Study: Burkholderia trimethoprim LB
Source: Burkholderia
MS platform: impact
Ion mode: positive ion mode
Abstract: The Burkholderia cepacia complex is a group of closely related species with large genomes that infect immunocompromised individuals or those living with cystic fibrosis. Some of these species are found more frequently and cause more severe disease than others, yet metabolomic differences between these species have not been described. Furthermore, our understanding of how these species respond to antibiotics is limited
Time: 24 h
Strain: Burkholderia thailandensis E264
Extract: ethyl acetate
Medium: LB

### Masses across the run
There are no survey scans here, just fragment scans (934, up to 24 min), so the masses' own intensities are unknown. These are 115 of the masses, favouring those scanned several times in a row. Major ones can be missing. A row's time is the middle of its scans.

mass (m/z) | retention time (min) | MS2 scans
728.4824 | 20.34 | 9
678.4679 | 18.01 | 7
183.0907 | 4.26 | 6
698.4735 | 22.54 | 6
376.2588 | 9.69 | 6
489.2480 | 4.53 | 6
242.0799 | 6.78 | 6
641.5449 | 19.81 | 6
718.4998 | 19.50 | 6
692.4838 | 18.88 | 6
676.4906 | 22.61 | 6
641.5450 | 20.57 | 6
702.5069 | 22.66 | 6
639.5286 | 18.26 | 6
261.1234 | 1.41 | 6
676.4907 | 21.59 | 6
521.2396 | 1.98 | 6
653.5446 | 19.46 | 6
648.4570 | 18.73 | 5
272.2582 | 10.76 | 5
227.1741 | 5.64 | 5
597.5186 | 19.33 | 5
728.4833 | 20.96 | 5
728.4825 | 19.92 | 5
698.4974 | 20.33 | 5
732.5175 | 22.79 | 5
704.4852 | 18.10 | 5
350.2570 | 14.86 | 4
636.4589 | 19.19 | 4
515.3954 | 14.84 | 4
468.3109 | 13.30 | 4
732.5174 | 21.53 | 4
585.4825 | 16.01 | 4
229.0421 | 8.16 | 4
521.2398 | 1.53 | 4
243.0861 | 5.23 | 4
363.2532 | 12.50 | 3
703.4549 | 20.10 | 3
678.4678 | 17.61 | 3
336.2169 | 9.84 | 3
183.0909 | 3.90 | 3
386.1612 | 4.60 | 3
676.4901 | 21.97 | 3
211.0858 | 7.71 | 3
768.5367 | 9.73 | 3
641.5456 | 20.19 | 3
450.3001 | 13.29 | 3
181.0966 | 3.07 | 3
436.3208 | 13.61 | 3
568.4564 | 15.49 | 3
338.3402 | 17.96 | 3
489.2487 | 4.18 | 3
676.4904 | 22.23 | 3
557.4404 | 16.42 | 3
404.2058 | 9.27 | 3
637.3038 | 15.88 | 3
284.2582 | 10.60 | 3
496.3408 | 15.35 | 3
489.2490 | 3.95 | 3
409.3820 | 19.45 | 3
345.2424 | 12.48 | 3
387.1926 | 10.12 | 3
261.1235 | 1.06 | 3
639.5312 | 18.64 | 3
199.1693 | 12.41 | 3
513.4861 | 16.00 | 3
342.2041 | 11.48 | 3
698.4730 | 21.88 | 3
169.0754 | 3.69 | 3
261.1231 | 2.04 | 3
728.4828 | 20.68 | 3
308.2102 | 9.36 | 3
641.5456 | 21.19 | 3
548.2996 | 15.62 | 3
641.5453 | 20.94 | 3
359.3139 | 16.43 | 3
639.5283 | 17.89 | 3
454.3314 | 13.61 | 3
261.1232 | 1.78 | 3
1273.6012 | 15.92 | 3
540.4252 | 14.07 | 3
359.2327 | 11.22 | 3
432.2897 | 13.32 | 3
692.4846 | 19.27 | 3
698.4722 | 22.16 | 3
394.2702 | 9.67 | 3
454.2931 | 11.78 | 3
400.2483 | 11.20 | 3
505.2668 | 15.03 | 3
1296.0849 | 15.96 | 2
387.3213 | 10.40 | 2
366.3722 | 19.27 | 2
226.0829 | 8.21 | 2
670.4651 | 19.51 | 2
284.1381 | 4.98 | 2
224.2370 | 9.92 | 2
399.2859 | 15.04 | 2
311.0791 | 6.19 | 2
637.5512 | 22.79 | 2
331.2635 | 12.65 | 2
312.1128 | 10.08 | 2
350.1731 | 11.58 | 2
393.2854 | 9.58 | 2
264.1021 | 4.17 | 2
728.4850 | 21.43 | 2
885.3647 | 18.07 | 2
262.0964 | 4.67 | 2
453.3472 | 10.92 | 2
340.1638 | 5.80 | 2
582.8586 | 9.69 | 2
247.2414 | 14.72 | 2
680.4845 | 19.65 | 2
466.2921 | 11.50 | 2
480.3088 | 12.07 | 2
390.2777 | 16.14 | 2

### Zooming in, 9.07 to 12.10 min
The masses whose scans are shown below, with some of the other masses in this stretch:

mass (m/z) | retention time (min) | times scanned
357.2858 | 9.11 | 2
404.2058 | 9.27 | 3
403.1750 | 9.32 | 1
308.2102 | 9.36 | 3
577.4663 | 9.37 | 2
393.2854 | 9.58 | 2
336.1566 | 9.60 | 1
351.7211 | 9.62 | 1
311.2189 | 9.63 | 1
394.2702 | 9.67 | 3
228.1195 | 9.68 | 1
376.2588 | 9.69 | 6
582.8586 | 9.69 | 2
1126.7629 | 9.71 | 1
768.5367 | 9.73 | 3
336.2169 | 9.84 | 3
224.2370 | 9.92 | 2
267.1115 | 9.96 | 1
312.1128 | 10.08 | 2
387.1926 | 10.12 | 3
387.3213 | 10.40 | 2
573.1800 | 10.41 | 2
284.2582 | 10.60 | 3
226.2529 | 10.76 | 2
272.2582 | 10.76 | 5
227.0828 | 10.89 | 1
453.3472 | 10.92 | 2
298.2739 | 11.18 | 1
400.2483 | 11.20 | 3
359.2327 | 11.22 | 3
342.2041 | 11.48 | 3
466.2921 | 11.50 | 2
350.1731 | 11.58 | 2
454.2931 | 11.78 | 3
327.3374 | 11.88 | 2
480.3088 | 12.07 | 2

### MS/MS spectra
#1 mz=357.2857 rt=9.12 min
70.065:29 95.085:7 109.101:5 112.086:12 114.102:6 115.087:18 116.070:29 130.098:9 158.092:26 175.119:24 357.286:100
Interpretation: Formula C18H36N4O3, ion [M+H]+. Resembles Arg-C12:0 (CCCCCCCCCCCC(=O)NC(CCCN=C(N)N)C(=O)O) but not peak for peak; possibly an isomer. Chain, branch and double-bond positions are not determined.
Peak assignments: 70.065: C4H8N+ | 95.085: C7H11+ | 109.101: C8H13+ | 112.086: C5H10N3+ | 114.102: C5H12N3+ | 115.087: C5H11N2O+ | 116.070: C5H10NO2+ | 130.098: C5H12N3O+ | 158.092: C6H12N3O2+ | 175.119: C6H15N4O2+ | 357.286: C18H37N4O3+ (precursor)

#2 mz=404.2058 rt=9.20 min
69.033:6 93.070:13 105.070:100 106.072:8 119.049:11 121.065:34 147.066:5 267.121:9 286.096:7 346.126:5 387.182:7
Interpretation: C22H30NO6+; most likely C22H26O6 as [M+NH4]+. No structure assigned. Confidence 0.94.
Ranked candidates for C22H26O6 [M+NH4]+: Cc1ccc(C2OC3COC(c4ccc(C)cc4)OC3C(C(O)CO)O2)cc1: 0.47 | Cc1ccc(C2OCC(C(O)C(O)C3COC(c4ccc(C)cc4)O3)O2)cc1: 0.09 | Cc1ccccc1C1OC2COC(c3ccccc3C)OC2C(C(O)CO)O1: 0.04 | Cc1ccc(C2OCC(C3OC(c4ccc(C)cc4)OC3C(O)CO)O2)cc1: 0.03 | other: 0.37
Peak assignments: 69.033: C4H5O+ | 93.070: C7H9+ | 105.070: C8H9+ | 119.049: C8H7O+ | 121.065: C8H9O+ | 147.066: C6H11O4+ | 267.121: C14H19O5+ | 346.126: C18H20NO6+ loss of C4H10 | 387.182: C22H27O6+ loss of NH3

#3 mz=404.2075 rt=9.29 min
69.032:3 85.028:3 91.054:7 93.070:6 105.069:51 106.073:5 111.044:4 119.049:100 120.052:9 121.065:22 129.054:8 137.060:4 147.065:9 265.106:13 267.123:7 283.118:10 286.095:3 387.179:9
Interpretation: C22H30NO6+; most likely C22H26O6 as [M+NH4]+. No structure assigned. Confidence 0.99.
Ranked candidates for C22H26O6 [M+NH4]+: Cc1ccc(C2OC3COC(c4ccc(C)cc4)OC3C(C(O)CO)O2)cc1: 0.44 | Cc1ccc(C2OCC(C(O)C(O)C3COC(c4ccc(C)cc4)O3)O2)cc1: 0.07 | Cc1ccc(C2OCC(C3OC(c4ccc(C)cc4)OC3C(O)CO)O2)cc1: 0.04 | Cc1cccc(C2OC3COC(c4cccc(C)c4)OC3C(C(O)CO)O2)c1: 0.03 | other: 0.42
Peak assignments: 91.054: C7H7+ | 93.070: C7H9+ | 105.069: C8H9+ | 111.044: C6H7O2+ | 119.049: C8H7O+ | 121.065: C8H9O+ | 129.054: C6H9O3+ | 137.060: C8H9O2+ | 147.065: C6H11O4+ | 265.106: C14H17O5+ | 267.123: C14H19O5+ | 283.118: C14H19O6+ | 387.179: C22H27O6+ loss of NH3

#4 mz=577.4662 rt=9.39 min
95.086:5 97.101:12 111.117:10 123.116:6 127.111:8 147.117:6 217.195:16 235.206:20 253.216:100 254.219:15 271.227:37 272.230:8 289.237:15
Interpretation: Composition C32H65O8+; not identified further. Confidence 1.00.
Peak assignments: 95.086: C7H11+ | 97.101: C7H13+ | 111.117: C8H15+ | 123.116: C9H15+ | 127.111: C8H15O+ | 147.117: C11H15+ | 217.195: C16H25+ | 235.206: C16H27O+ | 253.216: C16H29O2+ | 271.227: C16H31O3+ | 289.237: C16H33O4+

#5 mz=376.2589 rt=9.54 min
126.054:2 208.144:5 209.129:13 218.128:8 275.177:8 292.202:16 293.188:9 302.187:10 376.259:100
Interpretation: Tentatively CC(C)(C)C(=O)Nc1cc(NC(=O)C(C)(C)C)cc(NC(=O)C(C)(C)C)c1 (C21H33N3O3, [M+H]+). Confidence 0.70.
Ranked candidates for C21H33N3O3 [M+H]+: CC(C)(C)C(=O)Nc1cc(NC(=O)C(C)(C)C)cc(NC(=O)C(C)(C)C)c1: 0.70 | other: 0.30
Peak assignments: 126.054: C6H8NO2+ | 208.144: C11H18N3O+ | 209.129: C11H17N2O2+ | 218.128: C12H16N3O+ | 275.177: C16H23N2O2+ | 292.202: C16H26N3O2+ loss of C5H8O | 302.187: C17H24N3O2+ loss of C4H10O | 376.259: C21H34N3O3+ (precursor)

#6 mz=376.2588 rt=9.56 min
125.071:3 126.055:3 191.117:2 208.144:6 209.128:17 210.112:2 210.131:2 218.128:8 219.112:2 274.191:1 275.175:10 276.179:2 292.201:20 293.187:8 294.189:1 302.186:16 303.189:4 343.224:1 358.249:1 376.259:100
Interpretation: [M+H]+ of C21H33N3O3, probably CC(C)(C)C(=O)Nc1cc(NC(=O)C(C)(C)C)cc(NC(=O)C(C)(C)C)c1. Confidence 0.71. Likely class: Benzene and substituted derivatives.
Ranked candidates for C21H33N3O3 [M+H]+: CC(C)(C)C(=O)Nc1cc(NC(=O)C(C)(C)C)cc(NC(=O)C(C)(C)C)c1: 0.71 | other: 0.29
Peak assignments: 125.071: C6H9N2O+ | 126.055: C6H8NO2+ | 191.117: C11H15N2O+ | 208.144: C11H18N3O+ | 209.128: C11H17N2O2+ | 210.112: C11H16NO3+ | 218.128: C12H16N3O+ | 219.112: C12H15N2O2+ | 274.191: C16H24N3O+ | 275.175: C16H23N2O2+ (*c1cc(NC(=O)C(C)(C)C)cc(NC(=O)C(C)(C)C)c1) | 292.201: C16H26N3O2+ (*Nc1cc(NC(=O)C(C)(C)C)cc(NC(=O)C(C)(C)C)c1) | 302.186: C17H24N3O2+ loss of C4H10O | 358.249: C21H32N3O2+ loss of H2O | 376.259: C21H34N3O3+ (precursor)

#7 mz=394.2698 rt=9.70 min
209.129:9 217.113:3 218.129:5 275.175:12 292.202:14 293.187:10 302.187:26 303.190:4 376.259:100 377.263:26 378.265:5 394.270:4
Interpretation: C21H36N3O4+; most likely C21H35N3O4 as [M+H]+. No structure assigned. Confidence 0.81.
Ranked candidates for C21H35N3O4 [M+H]+: CC(C)(C)C(=O)NCC1OC(Cc2cc(CN3CCCCC3)on2)CCC1O (in silico): 0.10 | other: 0.90
Peak assignments: 209.129: C11H17N2O2+ | 218.129: C12H16N3O+ | 275.175: C16H23N2O2+ | 292.202: C16H26N3O2+ | 293.187: C16H25N2O3+ | 376.259: C21H34N3O3+ loss of H2O | 394.270: C21H36N3O4+ (precursor)

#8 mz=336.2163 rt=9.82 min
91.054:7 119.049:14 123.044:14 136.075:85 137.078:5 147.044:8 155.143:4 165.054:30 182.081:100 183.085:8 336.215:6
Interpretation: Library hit: C10:0 N-Acyl Tyrosine; C19H29NO4; [M+H]+; CCCCCCCCCC(=O)NC(Cc1ccc(O)cc1)C(=O)O.
Peak assignments: 91.054: C7H7+ benzyl/tropylium | 119.049: C8H7O+ | 123.044: C7H7O2+ | 136.075: C8H10NO+ tyrosine immonium | 147.044: C9H7O2+ | 155.143: C10H19O+ (*C(=O)CCCCCCCCC) | 165.054: C9H9O3+ (*C(Cc1ccc(O)cc1)C(=O)O) | 182.081: C9H12NO3+ (*NC(Cc1ccc(O)cc1)C(=O)O) | 336.215: C19H30NO4+ (precursor)

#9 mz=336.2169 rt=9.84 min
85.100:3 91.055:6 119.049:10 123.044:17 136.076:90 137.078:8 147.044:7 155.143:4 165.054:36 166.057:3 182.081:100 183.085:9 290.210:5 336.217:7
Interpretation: Putatively C10:0 N-Acyl Tyrosine (C19H29NO4, [M+H]+): CCCCCCCCCC(=O)NC(Cc1ccc(O)cc1)C(=O)O.
Peak assignments: 85.100: C6H13+ (*CCCCCC) | 91.055: C7H7+ benzyl/tropylium | 119.049: C8H7O+ | 123.044: C7H7O2+ | 136.076: C8H10NO+ tyrosine immonium | 147.044: C9H7O2+ | 155.143: C10H19O+ (*C(=O)CCCCCCCCC) | 165.054: C9H9O3+ (*C(Cc1ccc(O)cc1)C(=O)O) | 182.081: C9H12NO3+ (*NC(Cc1ccc(O)cc1)C(=O)O) | 290.210: C18H28NO2+ loss of CH2O2 | 336.217: C19H30NO4+ (precursor)

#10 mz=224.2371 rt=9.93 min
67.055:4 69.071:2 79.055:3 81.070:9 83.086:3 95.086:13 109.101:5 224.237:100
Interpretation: Composition C15H30N+; not identified further. Confidence 1.00.
Peak assignments: 67.055: C5H7+ | 69.071: C5H9+ | 79.055: C6H7+ | 81.070: C6H9+ | 83.086: C6H11+ | 95.086: C7H11+ | 109.101: C8H13+ | 224.237: C15H30N+ (precursor)

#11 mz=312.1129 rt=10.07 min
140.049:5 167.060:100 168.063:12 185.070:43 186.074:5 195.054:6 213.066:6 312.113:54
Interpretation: C20H14N3O+; most likely C20H13N3O as [M+H]+. No structure assigned. Confidence 0.99.
Ranked candidates for C20H13N3O [M+H]+: (1H-Indol-3-yl)(9H-pyrido[3,4-b]indol-1-yl)methanone, O=C(c1c[nH]c2ccccc12)c1nccc2c1[nH]c1ccccc12: 0.50 | Marinoquinoline F, O=C(c1c[nH]c2ccccc12)c1nc2ccccc2c2cc[nH]c12: 0.12 | other: 0.38
Peak assignments: 140.049: C10H6N+ | 167.060: C11H7N2+ | 185.070: C11H9N2O+ | 195.054: C12H7N2O+ | 312.113: C20H14N3O+ (precursor)

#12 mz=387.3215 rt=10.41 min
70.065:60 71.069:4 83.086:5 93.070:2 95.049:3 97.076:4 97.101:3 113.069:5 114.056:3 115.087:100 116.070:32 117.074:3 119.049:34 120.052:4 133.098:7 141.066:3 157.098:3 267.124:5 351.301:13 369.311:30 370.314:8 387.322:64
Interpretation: C21H43N2O4+; most likely C21H42N2O4 as [M+H]+. No structure assigned. Confidence 0.98.
Peak assignments: 70.065: C4H8N+ | 83.086: C6H11+ | 97.076: C5H9N2+ | 113.069: C5H9N2O+ | 115.087: C5H11N2O+ | 116.070: C5H10NO2+ | 119.049: C8H7O+ | 133.098: C5H13N2O2+ | 351.301: C21H39N2O2+ loss of 2 H2O | 369.311: C21H41N2O3+ loss of H2O | 387.322: C21H43N2O4+ (precursor)

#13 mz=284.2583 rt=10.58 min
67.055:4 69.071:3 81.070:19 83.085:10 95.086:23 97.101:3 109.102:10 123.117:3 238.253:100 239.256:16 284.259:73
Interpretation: C17H34NO2+; most likely C17H33NO2 as [M+H]+. No structure assigned. Confidence 0.96.
Ranked candidates for C17H33NO2 [M+H]+: CCCCCCCCCCCC1CCCC(C(=O)O)N1 (in silico): 0.09 | CCCCCCC=CCCCCCCCC(N)C(=O)O (in silico): 0.08 | 5-dodecylpyrrolidine-2-carboxylic acid, CCCCCCCCCCCCC1CCC(C(=O)O)N1: 0.08 | other: 0.75
Peak assignments: 81.070: C6H9+ | 83.085: C6H11+ | 95.086: C7H11+ | 109.102: C8H13+ | 238.253: C16H32N+ loss of CH2O2 | 284.259: C17H34NO2+ (precursor)

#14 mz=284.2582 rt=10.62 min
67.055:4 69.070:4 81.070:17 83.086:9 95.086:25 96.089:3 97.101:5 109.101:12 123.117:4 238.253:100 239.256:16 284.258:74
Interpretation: C17H34NO2+; most likely C17H33NO2 as [M+H]+. No structure assigned. Confidence 0.96.
Ranked candidates for C17H33NO2 [M+H]+: CCCCCCCCCCCC1CCCC(C(=O)O)N1 (in silico): 0.09 | CCCCCCC=CCCCCCCCC(N)C(=O)O (in silico): 0.08 | 5-dodecylpyrrolidine-2-carboxylic acid, CCCCCCCCCCCCC1CCC(C(=O)O)N1: 0.08 | other: 0.75
Peak assignments: 67.055: C5H7+ | 81.070: C6H9+ | 83.086: C6H11+ | 95.086: C7H11+ | 97.101: C7H13+ | 109.101: C8H13+ | 123.117: C9H15+ | 238.253: C16H32N+ loss of CH2O2 | 284.258: C17H34NO2+ (precursor)

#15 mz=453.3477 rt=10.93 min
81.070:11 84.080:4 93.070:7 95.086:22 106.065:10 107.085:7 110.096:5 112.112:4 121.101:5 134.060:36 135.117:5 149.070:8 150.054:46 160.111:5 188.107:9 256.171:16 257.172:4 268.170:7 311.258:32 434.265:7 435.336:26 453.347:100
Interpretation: Composition C29H45N2O2+; not identified further. Confidence 0.98.
Peak assignments: 81.070: C6H9+ | 84.080: C5H10N+ | 93.070: C7H9+ | 95.086: C7H11+ | 106.065: C7H8N+ | 107.085: C8H11+ | 110.096: C7H12N+ | 112.112: C7H14N+ | 121.101: C9H13+ | 134.060: C8H8NO+ | 135.117: C10H15+ | 149.070: C8H9N2O+ | 150.054: C8H8NO2+ | 160.111: C11H14N+ | 188.107: C12H14NO+ | 256.171: C17H22NO+ | 268.170: C18H22NO+ | 435.336: C29H43N2O+ loss of H2O | 453.347: C29H45N2O2+ (precursor)

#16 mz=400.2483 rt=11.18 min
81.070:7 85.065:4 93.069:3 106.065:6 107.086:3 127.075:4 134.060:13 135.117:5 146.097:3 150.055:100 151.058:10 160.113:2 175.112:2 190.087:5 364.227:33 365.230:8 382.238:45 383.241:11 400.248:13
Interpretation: C24H34NO4+; most likely C24H33NO4 as [M+H]+. No structure assigned. Confidence 0.88.
Ranked candidates for C24H33NO4 [M+H]+: CC(=CCCC(C)=CCc1cc(C(=O)O)ccc1N)CCC=C(C)CCC(=O)O (in silico): 0.17 | other: 0.83
Peak assignments: 81.070: C6H9+ | 106.065: C7H8N+ | 127.075: C7H11O2+ | 134.060: C8H8NO+ | 135.117: C10H15+ | 150.055: C8H8NO2+ | 190.087: C11H12NO2+ | 364.227: C24H30NO2+ loss of 2 H2O | 382.238: C24H32NO3+ loss of H2O | 400.248: C24H34NO4+ (precursor)

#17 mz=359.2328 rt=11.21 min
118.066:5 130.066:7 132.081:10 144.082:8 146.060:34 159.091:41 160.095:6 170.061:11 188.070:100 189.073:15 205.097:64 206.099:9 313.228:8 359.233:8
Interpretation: [M+H]+, C21H30N2O3, C(C)CCCCCCCC(=O)NC(Cc1c[nH]c2ccccc12)C(=O)O, C10:0 N-Acyl Tryptophan [level 2].
Peak assignments: 118.066: C8H8N+ (*c1c[nH]c2ccccc12) | 130.066: C9H8N+ indolylmethyl (quinolinium) | 132.081: C9H10N+ (*Cc1c[nH]c2ccccc12) | 146.060: C9H8NO+ | 159.091: C10H11N2+ tryptophan immonium | 170.061: C11H8NO+ | 188.070: C11H10NO2+ (*C(Cc1c[nH]c2ccccc12)C(=O)O) | 205.097: C11H13N2O2+ (*NC(Cc1c[nH]c2ccccc12)C(=O)O) | 313.228: C20H29N2O+ loss of CH2O2 | 359.233: C21H31N2O3+ (precursor)

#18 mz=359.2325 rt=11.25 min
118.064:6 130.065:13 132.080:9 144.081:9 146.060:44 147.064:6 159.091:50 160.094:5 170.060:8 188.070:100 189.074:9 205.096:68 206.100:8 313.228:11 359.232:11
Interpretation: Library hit: C10:0 N-Acyl Tryptophan; C21H30N2O3; [M+H]+; CCCCCCCCCC(=O)NC(Cc1c[nH]c2ccccc12)C(=O)O.
Peak assignments: 118.064: C8H8N+ (*c1c[nH]c2ccccc12) | 130.065: C9H8N+ indolylmethyl (quinolinium) | 132.080: C9H10N+ (*Cc1c[nH]c2ccccc12) | 144.081: C10H10N+ | 146.060: C9H8NO+ | 159.091: C10H11N2+ tryptophan immonium | 170.060: C11H8NO+ | 188.070: C11H10NO2+ (*C(Cc1c[nH]c2ccccc12)C(=O)O) | 205.096: C11H13N2O2+ (*NC(Cc1c[nH]c2ccccc12)C(=O)O) | 313.228: C20H29N2O+ loss of CH2O2 | 359.232: C21H31N2O3+ (precursor)

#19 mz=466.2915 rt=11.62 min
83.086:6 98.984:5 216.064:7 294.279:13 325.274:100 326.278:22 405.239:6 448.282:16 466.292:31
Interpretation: Level 3: LPE 17:1 | C22H44NO7P | [M+H]+.
Peak assignments: 83.086: C6H11+ | 98.984: H4O4P+ | 294.279: C19H36NO+ | 325.274: C20H37O3+ | 405.239: C20H38O6P+ loss of C2H7NO | 448.282: C22H43NO6P+ loss of H2O | 466.292: C22H45NO7P+ (precursor)

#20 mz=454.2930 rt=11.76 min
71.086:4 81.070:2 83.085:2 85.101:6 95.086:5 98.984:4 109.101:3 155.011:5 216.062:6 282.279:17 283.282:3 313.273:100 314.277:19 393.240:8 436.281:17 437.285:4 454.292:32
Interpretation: [M+H]+ of LPE 16:0, C21H44NO7P (rule-based lipid annotation).
Peak assignments: 85.101: C6H13+ | 95.086: C7H11+ | 98.984: H4O4P+ | 155.011: C3H8O5P+ | 216.062: C5H15NO6P+ | 282.279: C18H36NO+ | 313.273: C19H37O3+ | 393.240: C19H38O6P+ loss of C2H7NO | 436.281: C21H43NO6P+ loss of H2O | 454.292: C21H45NO7P+ (precursor)

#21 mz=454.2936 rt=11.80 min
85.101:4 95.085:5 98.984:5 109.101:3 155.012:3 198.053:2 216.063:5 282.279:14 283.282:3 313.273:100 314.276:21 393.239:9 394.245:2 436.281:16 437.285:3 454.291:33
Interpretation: Lipid: LPE 16:0 (C21H44NO7P, [M+H]+).
Peak assignments: 95.085: C7H11+ | 98.984: H4O4P+ | 216.063: C5H15NO6P+ | 282.279: C18H36NO+ | 313.273: C19H37O3+ | 393.239: C19H38O6P+ loss of C2H7NO | 436.281: C21H43NO6P+ loss of H2O | 454.291: C21H45NO7P+ (precursor)

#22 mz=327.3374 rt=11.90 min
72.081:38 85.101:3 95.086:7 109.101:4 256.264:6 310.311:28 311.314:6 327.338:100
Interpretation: Tentative: palmitoylputrescine (C20H42N2O, [M+H]+), CCCCCCCCCCCCCCCC(=O)NCCCCN, or a close isomer. Chain isomers are possible.
Peak assignments: 72.081: C4H10N+ | 85.101: C6H13+ | 95.086: C7H11+ | 109.101: C8H13+ | 256.264: C16H34NO+ loss of C4H9N | 310.311: C20H40NO+ loss of NH3 | 327.338: C20H43N2O+ (precursor)

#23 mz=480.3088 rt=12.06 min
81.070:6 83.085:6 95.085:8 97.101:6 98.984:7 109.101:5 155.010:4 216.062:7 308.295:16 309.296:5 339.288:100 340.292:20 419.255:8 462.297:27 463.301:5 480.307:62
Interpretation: lysophosphatidylethanolamine; LPE 18:1; C23H46NO7P; [M+H]+.
Peak assignments: 81.070: C6H9+ | 83.085: C6H11+ | 95.085: C7H11+ | 97.101: C7H13+ | 98.984: H4O4P+ | 109.101: C8H13+ | 155.010: C3H8O5P+ | 216.062: C5H15NO6P+ | 308.295: C20H38NO+ | 339.288: C21H39O3+ | 419.255: C21H40O6P+ loss of C2H7NO | 462.297: C23H45NO6P+ loss of H2O | 480.307: C23H47NO7P+ (precursor)

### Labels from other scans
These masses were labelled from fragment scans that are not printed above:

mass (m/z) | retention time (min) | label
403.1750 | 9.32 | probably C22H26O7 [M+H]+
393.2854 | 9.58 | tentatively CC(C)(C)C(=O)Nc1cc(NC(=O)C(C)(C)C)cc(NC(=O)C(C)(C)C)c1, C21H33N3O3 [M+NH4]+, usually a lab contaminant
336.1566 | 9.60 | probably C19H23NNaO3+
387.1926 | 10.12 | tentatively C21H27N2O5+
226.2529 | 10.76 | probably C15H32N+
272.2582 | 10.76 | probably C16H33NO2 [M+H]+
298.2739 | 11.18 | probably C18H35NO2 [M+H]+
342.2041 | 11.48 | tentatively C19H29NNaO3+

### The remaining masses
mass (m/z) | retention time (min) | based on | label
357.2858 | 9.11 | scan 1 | tentatively Arg-C12:0 or an isomer, C18H36N4O3 [M+H]+
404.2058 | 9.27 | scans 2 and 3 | probably C22H26O6 [M+NH4]+
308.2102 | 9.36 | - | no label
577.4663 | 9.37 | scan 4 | C32H65O8+
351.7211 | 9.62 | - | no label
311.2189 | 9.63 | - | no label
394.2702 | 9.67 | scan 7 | probably C21H35N3O4 [M+H]+
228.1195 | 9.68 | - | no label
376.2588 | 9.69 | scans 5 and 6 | likely CC(C)(C)C(=O)Nc1cc(NC(=O)C(C)(C)C)cc(NC(=O)C(C)(C)C)c1, C21H33N3O3 [M+H]+, usually a lab contaminant
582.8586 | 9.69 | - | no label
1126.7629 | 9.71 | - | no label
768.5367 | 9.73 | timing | probably [2M+NH4]+ of the molecule that gives 376.2588 (C21H33N3O3), usually a lab contaminant
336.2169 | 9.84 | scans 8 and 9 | putatively C10:0 N-Acyl Tyrosine, C19H29NO4 [M+H]+
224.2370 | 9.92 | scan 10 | C15H30N+
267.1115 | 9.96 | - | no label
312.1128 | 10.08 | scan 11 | probably C20H13N3O [M+H]+
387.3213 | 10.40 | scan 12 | probably C21H42N2O4 [M+H]+
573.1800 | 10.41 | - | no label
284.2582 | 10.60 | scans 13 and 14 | probably C17H33NO2 [M+H]+
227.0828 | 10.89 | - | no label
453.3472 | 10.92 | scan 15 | C29H45N2O2+
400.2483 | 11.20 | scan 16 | probably C24H33NO4 [M+H]+
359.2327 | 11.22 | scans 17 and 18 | putatively C10:0 N-Acyl Tryptophan, C21H30N2O3 [M+H]+
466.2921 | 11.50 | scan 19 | LPE 17:1, C22H44NO7P [M+H]+
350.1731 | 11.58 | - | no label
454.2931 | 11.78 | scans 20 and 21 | LPE 16:0, C21H44NO7P [M+H]+
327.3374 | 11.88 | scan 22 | tentatively palmitoylputrescine or an isomer, C20H42N2O [M+H]+
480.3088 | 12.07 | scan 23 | LPE 18:1, C23H46NO7P [M+H]+

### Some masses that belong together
- At 9.69 min, 2 masses probably come from one molecule, likely CC(C)(C)C(=O)Nc1cc(NC(=O)C(C)(C)C)cc(NC(=O)C(C)(C)C)c1 (C21H33N3O3), usually a lab contaminant: 376.2588 [M+H]+ and 768.5367 [2M+NH4]+.